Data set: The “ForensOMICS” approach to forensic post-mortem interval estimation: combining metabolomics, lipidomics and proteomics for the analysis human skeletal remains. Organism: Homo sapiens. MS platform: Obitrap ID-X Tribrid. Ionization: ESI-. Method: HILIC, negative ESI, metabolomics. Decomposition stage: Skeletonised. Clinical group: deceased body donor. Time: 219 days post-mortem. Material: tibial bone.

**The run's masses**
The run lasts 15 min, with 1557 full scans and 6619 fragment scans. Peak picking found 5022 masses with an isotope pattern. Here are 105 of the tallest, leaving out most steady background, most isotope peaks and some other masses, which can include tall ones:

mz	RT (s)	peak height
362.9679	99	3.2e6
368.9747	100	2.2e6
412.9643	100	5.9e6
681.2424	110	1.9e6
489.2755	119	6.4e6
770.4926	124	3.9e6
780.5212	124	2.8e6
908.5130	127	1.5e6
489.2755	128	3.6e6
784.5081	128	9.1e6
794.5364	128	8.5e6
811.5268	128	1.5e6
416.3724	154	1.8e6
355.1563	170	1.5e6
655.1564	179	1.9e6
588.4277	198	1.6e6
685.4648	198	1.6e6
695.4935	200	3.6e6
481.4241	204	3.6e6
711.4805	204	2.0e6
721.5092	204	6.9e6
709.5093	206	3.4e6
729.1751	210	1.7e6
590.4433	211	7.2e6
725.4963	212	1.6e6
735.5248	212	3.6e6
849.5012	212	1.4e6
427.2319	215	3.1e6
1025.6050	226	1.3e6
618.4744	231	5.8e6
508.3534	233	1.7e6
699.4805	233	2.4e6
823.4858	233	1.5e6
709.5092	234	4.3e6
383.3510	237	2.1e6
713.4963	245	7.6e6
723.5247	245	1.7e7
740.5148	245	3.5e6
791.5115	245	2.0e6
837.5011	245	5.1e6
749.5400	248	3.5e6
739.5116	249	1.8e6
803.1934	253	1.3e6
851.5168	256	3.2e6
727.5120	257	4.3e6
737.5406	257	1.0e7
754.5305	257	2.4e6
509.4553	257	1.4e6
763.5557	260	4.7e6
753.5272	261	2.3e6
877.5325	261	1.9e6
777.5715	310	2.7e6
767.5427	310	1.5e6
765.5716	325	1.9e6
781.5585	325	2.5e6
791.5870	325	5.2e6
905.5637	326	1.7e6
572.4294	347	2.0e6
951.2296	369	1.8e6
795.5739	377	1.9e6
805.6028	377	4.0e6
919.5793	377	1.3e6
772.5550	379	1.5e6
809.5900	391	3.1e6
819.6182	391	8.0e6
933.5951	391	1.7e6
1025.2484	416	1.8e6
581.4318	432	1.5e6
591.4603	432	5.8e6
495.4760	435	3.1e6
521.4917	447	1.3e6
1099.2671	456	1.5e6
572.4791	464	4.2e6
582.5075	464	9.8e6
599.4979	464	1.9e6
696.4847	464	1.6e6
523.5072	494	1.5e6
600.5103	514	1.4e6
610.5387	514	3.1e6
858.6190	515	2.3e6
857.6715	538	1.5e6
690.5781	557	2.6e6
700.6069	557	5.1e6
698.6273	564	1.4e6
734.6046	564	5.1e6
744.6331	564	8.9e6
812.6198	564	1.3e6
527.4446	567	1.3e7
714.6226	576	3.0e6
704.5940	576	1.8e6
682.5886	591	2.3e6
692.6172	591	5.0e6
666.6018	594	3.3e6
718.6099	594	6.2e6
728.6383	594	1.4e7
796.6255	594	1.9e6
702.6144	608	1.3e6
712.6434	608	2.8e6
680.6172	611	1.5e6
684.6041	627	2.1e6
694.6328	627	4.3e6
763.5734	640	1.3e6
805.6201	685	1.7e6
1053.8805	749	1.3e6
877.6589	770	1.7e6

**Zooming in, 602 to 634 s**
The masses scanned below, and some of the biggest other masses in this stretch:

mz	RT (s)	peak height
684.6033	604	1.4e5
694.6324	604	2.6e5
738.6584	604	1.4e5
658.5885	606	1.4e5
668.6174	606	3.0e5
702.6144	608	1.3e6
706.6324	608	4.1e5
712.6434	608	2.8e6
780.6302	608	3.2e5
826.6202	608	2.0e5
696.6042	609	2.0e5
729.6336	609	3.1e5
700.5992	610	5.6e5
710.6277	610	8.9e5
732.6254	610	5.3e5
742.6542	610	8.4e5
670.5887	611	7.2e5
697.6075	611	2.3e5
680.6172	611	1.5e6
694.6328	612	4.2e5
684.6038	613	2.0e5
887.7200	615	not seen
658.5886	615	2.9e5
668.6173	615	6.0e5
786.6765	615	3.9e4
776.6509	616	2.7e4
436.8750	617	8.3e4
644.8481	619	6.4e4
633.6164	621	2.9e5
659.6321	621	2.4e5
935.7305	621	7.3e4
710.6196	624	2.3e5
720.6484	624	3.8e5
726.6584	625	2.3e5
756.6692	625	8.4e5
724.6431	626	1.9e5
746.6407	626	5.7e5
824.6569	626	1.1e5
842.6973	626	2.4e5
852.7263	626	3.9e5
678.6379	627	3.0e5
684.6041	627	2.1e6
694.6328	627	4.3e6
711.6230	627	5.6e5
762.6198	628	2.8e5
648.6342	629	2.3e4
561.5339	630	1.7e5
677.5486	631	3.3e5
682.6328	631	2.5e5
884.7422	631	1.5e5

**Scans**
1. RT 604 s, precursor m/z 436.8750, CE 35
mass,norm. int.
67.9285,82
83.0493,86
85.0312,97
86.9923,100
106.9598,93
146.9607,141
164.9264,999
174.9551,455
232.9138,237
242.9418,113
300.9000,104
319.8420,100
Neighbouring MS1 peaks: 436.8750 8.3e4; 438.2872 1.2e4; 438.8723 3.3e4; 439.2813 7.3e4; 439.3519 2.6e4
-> Reads as inorganic or metal-containing ion.

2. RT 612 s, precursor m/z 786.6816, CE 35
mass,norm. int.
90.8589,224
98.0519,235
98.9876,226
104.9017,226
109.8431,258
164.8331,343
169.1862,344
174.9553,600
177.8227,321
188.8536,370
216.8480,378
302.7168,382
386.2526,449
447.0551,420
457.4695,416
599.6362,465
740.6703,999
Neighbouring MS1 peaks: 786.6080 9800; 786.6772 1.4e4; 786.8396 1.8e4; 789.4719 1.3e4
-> The ion is C46H92NO8-. A better scan would help confirm this. Some main peaks are unassigned, so the spectrum may be mixed. The spectrum may be mixed.

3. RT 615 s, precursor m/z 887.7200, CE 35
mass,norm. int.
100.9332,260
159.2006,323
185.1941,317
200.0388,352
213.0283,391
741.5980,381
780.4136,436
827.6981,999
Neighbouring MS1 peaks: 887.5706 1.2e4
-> A weak lead: SM 44:1;O2, C49H99N2O6P, [M+HCOO]-.
Assigned peaks: 827.6981 = C48H96N2O6P-

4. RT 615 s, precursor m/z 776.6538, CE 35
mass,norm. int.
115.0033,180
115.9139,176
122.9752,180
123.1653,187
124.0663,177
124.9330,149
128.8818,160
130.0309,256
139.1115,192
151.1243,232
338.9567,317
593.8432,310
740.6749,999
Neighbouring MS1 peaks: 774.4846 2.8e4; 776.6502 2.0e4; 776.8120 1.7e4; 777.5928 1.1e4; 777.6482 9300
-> Neutral losses: HCl to 740.6749.

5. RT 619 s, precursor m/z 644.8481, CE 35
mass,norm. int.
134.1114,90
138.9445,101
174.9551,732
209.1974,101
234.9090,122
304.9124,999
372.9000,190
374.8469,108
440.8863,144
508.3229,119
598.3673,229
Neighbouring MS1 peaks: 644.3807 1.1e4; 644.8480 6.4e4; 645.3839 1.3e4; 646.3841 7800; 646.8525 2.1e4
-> Reads as inorganic or metal-containing ion.

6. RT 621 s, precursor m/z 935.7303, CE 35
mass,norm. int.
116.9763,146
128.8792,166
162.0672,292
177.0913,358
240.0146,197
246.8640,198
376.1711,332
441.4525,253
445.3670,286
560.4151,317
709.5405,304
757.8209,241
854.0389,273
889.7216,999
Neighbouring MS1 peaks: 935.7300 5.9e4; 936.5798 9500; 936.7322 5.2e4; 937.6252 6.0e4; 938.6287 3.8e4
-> Ion formula probably C59H99O8-. A better scan would help confirm this.
Assigned peaks: 889.7216 = C58H97O6-; 709.5405 = C45H73O6-; 445.3670 = C29H49O3-; 177.0913 = C11H13O2-

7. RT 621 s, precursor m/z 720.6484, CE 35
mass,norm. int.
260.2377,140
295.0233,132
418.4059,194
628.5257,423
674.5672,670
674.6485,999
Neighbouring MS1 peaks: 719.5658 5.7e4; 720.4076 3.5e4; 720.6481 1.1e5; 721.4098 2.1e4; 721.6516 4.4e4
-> Lipid Cer 44:2;O2 (C44H85NO3, [M+HCOO]-); chains and positions are not fixed.
Assigned peaks: 674.6485 = C44H84NO3-; 418.4059 = C28H52NO-; 260.2377 = C18H30N-

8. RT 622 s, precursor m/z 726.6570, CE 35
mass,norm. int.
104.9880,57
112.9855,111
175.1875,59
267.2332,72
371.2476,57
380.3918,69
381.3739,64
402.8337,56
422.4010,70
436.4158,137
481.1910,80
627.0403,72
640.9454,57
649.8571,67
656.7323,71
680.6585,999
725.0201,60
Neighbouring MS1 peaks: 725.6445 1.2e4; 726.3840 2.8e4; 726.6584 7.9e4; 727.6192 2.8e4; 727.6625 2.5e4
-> Likely formula C43H87NO4 ([M+HCOO]-, ion C44H88NO6-). Likely class: Sphingolipids.
Assigned peaks: 680.6585 = C43H86NO4-; 436.4158 = C28H54NO2-; 422.4010 = C27H52NO2-; 381.3739 = C25H49O2-; 380.3918 = C25H50NO-; 267.2332 = C17H31O2-

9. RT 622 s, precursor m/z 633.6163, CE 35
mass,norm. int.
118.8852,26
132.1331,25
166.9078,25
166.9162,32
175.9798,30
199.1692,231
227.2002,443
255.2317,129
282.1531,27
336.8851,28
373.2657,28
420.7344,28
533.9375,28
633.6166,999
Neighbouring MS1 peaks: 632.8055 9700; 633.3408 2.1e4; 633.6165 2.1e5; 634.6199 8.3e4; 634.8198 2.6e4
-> Ranked ion formulas (unconfirmed): C42H81O3- 0.55. The first would be C42H82O3 as [M-H]-. Under C42H81O3-: assigned product ions: 255.2317 C16H31O2-, 227.2002 C14H27O2-, 199.1692 C12H23O2-.

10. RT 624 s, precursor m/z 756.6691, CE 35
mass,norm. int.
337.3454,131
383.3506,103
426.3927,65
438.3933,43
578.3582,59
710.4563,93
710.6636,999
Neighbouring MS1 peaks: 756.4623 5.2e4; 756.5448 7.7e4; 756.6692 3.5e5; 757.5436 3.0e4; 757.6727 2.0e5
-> The ion is C45H90NO7-. Likely class: Sphingolipids.
Assigned peaks: 710.6636 = C44H88NO5-; 438.3933 = C27H52NO3-; 426.3927 = C26H52NO3-; 383.3506 = C24H47O3-; 337.3454 = C23H45O-

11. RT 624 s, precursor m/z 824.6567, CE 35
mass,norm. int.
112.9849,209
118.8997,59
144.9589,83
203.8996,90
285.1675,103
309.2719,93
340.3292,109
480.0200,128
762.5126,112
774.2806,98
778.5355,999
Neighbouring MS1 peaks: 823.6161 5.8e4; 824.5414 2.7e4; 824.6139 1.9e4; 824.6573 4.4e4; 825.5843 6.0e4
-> Elutes with scan 10, and together they fit one molecule, C44H89NO5, as [M+HCOO]- there and [M+HCOO+HCOONa]- here. The ion is then C46H91NNaO9-.

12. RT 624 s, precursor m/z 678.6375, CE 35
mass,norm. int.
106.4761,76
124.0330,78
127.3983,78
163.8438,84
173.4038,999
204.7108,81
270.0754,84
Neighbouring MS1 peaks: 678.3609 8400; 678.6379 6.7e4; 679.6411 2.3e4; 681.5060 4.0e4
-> The ion is C43H84NO4-. This ion alone may not settle the call. Some main peaks are unassigned, so the spectrum may be mixed.

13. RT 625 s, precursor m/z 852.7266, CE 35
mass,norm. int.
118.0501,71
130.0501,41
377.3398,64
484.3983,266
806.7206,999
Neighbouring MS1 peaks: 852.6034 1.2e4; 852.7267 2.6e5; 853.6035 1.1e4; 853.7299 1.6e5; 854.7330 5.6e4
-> Ion formula probably C51H98NO8-.
Assigned peaks: 806.7206 = C50H96NO6-; 484.3983 = C28H54NO5-; 377.3398 = C25H45O2-; 130.0501 = C5H8NO3-; 118.0501 = C4H8NO3-

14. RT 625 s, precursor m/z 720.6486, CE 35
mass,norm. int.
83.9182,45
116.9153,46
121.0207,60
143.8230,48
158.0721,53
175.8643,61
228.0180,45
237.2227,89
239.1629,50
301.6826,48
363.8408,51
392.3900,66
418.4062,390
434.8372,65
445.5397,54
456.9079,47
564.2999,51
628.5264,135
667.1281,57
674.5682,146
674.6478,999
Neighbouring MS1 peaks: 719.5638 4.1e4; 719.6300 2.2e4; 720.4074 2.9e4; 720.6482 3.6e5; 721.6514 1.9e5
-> Probably Cer 44:2;O2, C44H85NO3, as [M+HCOO]-.
Assigned peaks: 674.6478 = C44H84NO3-; 418.4062 = C28H52NO-; 392.3900 = C26H50NO-; 239.1629 = C14H23O3-; 237.2227 = C16H29O-

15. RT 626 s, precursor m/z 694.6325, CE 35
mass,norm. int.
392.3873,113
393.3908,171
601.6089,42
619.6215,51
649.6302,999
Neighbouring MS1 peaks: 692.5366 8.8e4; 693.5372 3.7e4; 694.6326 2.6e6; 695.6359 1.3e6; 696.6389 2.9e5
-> The ion is C43H84NO5-. Likely class: Sphingolipids.
Assigned peaks: 392.3873 = C26H50NO-

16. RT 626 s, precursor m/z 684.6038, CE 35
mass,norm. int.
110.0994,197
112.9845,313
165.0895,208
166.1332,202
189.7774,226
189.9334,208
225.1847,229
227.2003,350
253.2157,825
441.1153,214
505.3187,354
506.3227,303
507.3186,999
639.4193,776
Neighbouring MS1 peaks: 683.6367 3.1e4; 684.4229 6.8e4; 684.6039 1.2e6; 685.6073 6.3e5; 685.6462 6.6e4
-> Comes out with scan 15, and the two masses fit one molecule, C42H83NO3, as [M+HCOO]- there and [M+Cl]- here. That would make the ion C42H83ClNO3-.

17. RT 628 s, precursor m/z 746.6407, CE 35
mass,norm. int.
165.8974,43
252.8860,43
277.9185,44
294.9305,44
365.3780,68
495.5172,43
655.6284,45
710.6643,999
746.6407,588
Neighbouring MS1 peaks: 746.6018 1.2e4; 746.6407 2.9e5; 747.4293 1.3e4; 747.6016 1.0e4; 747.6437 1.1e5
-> Appears at about the same time as scan 10, and the two masses fit one molecule, C44H89NO5, as [M+HCOO]- there and [M+Cl]- here. Lipid Cer 44:0;O4 (C44H89NO5, [M+Cl]-); chains and positions are not fixed. A better scan would help confirm this.
Assigned peaks: 746.6407 = C44H89ClNO5- (precursor); 710.6643 = C44H88NO5-; 655.6284 = C41H83O5-; 495.5172 = C33H67O2-; 365.3780 = C25H49O-

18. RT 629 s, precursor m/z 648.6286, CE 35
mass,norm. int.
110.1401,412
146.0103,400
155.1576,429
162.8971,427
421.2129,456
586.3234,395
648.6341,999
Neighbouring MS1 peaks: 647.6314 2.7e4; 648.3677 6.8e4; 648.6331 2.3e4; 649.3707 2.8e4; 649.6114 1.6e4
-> Ion formula probably C42H82NO3-. A better scan would help confirm this. Some main peaks are unassigned, so the spectrum may be mixed. The spectrum may be mixed.

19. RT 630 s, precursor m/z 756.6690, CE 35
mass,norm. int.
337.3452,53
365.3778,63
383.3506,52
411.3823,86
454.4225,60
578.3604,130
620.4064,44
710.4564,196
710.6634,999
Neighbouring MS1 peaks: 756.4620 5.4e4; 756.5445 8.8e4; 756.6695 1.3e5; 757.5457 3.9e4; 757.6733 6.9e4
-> Appears at about the same time as scan 17, and together they fit one molecule, C44H89NO5, as [M+Cl]- there and [M+HCOO]- here. That would make the ion C45H90NO7-.
Assigned peaks: 710.6634 = C44H88NO5-; 454.4225 = C28H56NO3-; 411.3823 = C26H51O3-; 383.3506 = C24H47O3-; 365.3778 = C25H49O-; 337.3452 = C23H45O-

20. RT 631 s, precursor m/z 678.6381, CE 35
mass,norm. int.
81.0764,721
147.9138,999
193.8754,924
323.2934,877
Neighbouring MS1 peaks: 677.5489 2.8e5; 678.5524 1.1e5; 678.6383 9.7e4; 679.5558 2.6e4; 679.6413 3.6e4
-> The ion is C43H84NO4-. This ion alone may not settle the call. The spectrum may be mixed.

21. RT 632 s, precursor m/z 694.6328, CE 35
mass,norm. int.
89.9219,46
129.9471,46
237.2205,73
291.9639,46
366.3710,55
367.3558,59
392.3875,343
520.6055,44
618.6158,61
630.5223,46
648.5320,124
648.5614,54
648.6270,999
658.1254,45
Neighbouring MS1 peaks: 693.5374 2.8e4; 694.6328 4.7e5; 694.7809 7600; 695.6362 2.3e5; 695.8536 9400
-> The ion is C43H84NO5-. Likely class: Sphingolipids.
Assigned peaks: 648.6270 = C42H82NO3-; 618.6158 = C41H80NO2-; 392.3875 = C26H50NO-; 367.3558 = C24H47O2-; 366.3710 = C24H48NO-; 237.2205 = C16H29O-

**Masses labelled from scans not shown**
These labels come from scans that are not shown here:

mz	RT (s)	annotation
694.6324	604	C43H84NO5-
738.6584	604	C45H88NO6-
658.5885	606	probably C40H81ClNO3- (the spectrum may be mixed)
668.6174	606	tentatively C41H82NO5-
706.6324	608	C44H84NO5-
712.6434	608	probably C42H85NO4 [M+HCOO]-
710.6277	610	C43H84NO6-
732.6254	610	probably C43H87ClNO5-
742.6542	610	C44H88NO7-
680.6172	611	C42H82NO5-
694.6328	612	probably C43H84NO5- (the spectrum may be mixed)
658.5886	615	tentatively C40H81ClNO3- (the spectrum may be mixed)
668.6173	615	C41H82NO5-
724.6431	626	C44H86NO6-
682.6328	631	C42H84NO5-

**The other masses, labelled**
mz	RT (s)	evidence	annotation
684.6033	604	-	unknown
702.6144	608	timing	probably [M+Cl]- of the molecule that gives 712.6434 (C42H85NO4)
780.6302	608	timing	probably [M+HCOO+HCOONa]- of the molecule that gives 712.6434 (C42H85NO4)
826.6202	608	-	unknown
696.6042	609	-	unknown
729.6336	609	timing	probably [M+NO3]- of the molecule that gives 712.6434 (C42H85NO4)
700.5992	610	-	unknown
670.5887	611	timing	probably [M+Cl]- of the molecule that gives 680.6172 (C41H81NO3)
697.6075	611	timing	probably [M+NO3]- of the molecule that gives 680.6172 (C41H81NO3)
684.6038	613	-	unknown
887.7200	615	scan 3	tentatively SM 44:1;O2, C49H99N2O6P [M+HCOO]- (not in the survey scan, so doubtful)
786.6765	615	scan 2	probably C46H92NO8- (the spectrum may be mixed)
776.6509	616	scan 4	unknown
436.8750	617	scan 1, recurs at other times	probably an inorganic or metal-containing ion (perhaps background, or a peak's tail)
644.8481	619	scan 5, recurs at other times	probably an inorganic or metal-containing ion (perhaps background, or a peak's tail)
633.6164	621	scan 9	unknown
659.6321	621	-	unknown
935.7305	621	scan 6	tentatively C59H99O8-
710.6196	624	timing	probably [M+Cl]- of the molecule that gives 720.6484 (Cer 44:2;O2)
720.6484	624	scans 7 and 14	Cer 44:2;O2, C44H85NO3 [M+HCOO]-
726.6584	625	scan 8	probably C43H87NO4 [M+HCOO]-
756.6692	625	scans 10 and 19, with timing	probably [M+HCOO]- of the molecule that gives 746.6407 (likely Cer 44:0;O4)
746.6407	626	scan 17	likely Cer 44:0;O4, C44H89NO5 [M+Cl]-
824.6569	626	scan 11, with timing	tentatively C46H91NNaO9- (the spectrum may be mixed), though it may just be [M+CF3COO]- of the molecule that gives 746.6407 (likely Cer 44:0;O4)
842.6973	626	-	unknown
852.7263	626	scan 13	tentatively C51H98NO8-
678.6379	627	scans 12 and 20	probably C43H84NO4- (the spectrum may be mixed)
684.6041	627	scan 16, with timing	probably [M+Cl]- of the molecule that gives 694.6328 (C42H83NO3)
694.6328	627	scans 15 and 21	C43H84NO5-, which with 684.6041, 711.6230 and 762.6198 fits [M+HCOO]- of C42H83NO3
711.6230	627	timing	probably [M+NO3]- of the molecule that gives 694.6328 (C42H83NO3)
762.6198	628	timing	probably [M+HCOO+HCOONa]- of the molecule that gives 694.6328 (C42H83NO3)
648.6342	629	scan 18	tentatively C42H82NO3- (the spectrum may be mixed)
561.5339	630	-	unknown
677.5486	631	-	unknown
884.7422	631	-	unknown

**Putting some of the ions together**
- At 608 s, 4 masses probably come from one molecule, C42H85NO4: 712.6434 [M+HCOO]-, 702.6144 [M+Cl]-, 729.6336 [M+NO3]- and 780.6302 [M+HCOO+HCOONa]-.
- At 611 s, 3 masses probably come from one molecule, C41H81NO3: 680.6172 [M+HCOO]-, 670.5887 [M+Cl]- and 697.6075 [M+NO3]-.
- At 624 s, 2 masses probably come from one molecule, Cer 44:2;O2 (C44H85NO3): 720.6484 [M+HCOO]- and 710.6196 [M+Cl]-.
- At 626 s, 2 masses probably come from one molecule, likely Cer 44:0;O4 (C44H89NO5): 746.6407 [M+Cl]- and 756.6692 [M+HCOO]-.
- At 627 s, 4 masses probably come from one molecule, C42H83NO3: 694.6328 [M+HCOO]-, 684.6041 [M+Cl]-, 711.6230 [M+NO3]- and 762.6198 [M+HCOO+HCOONa]-.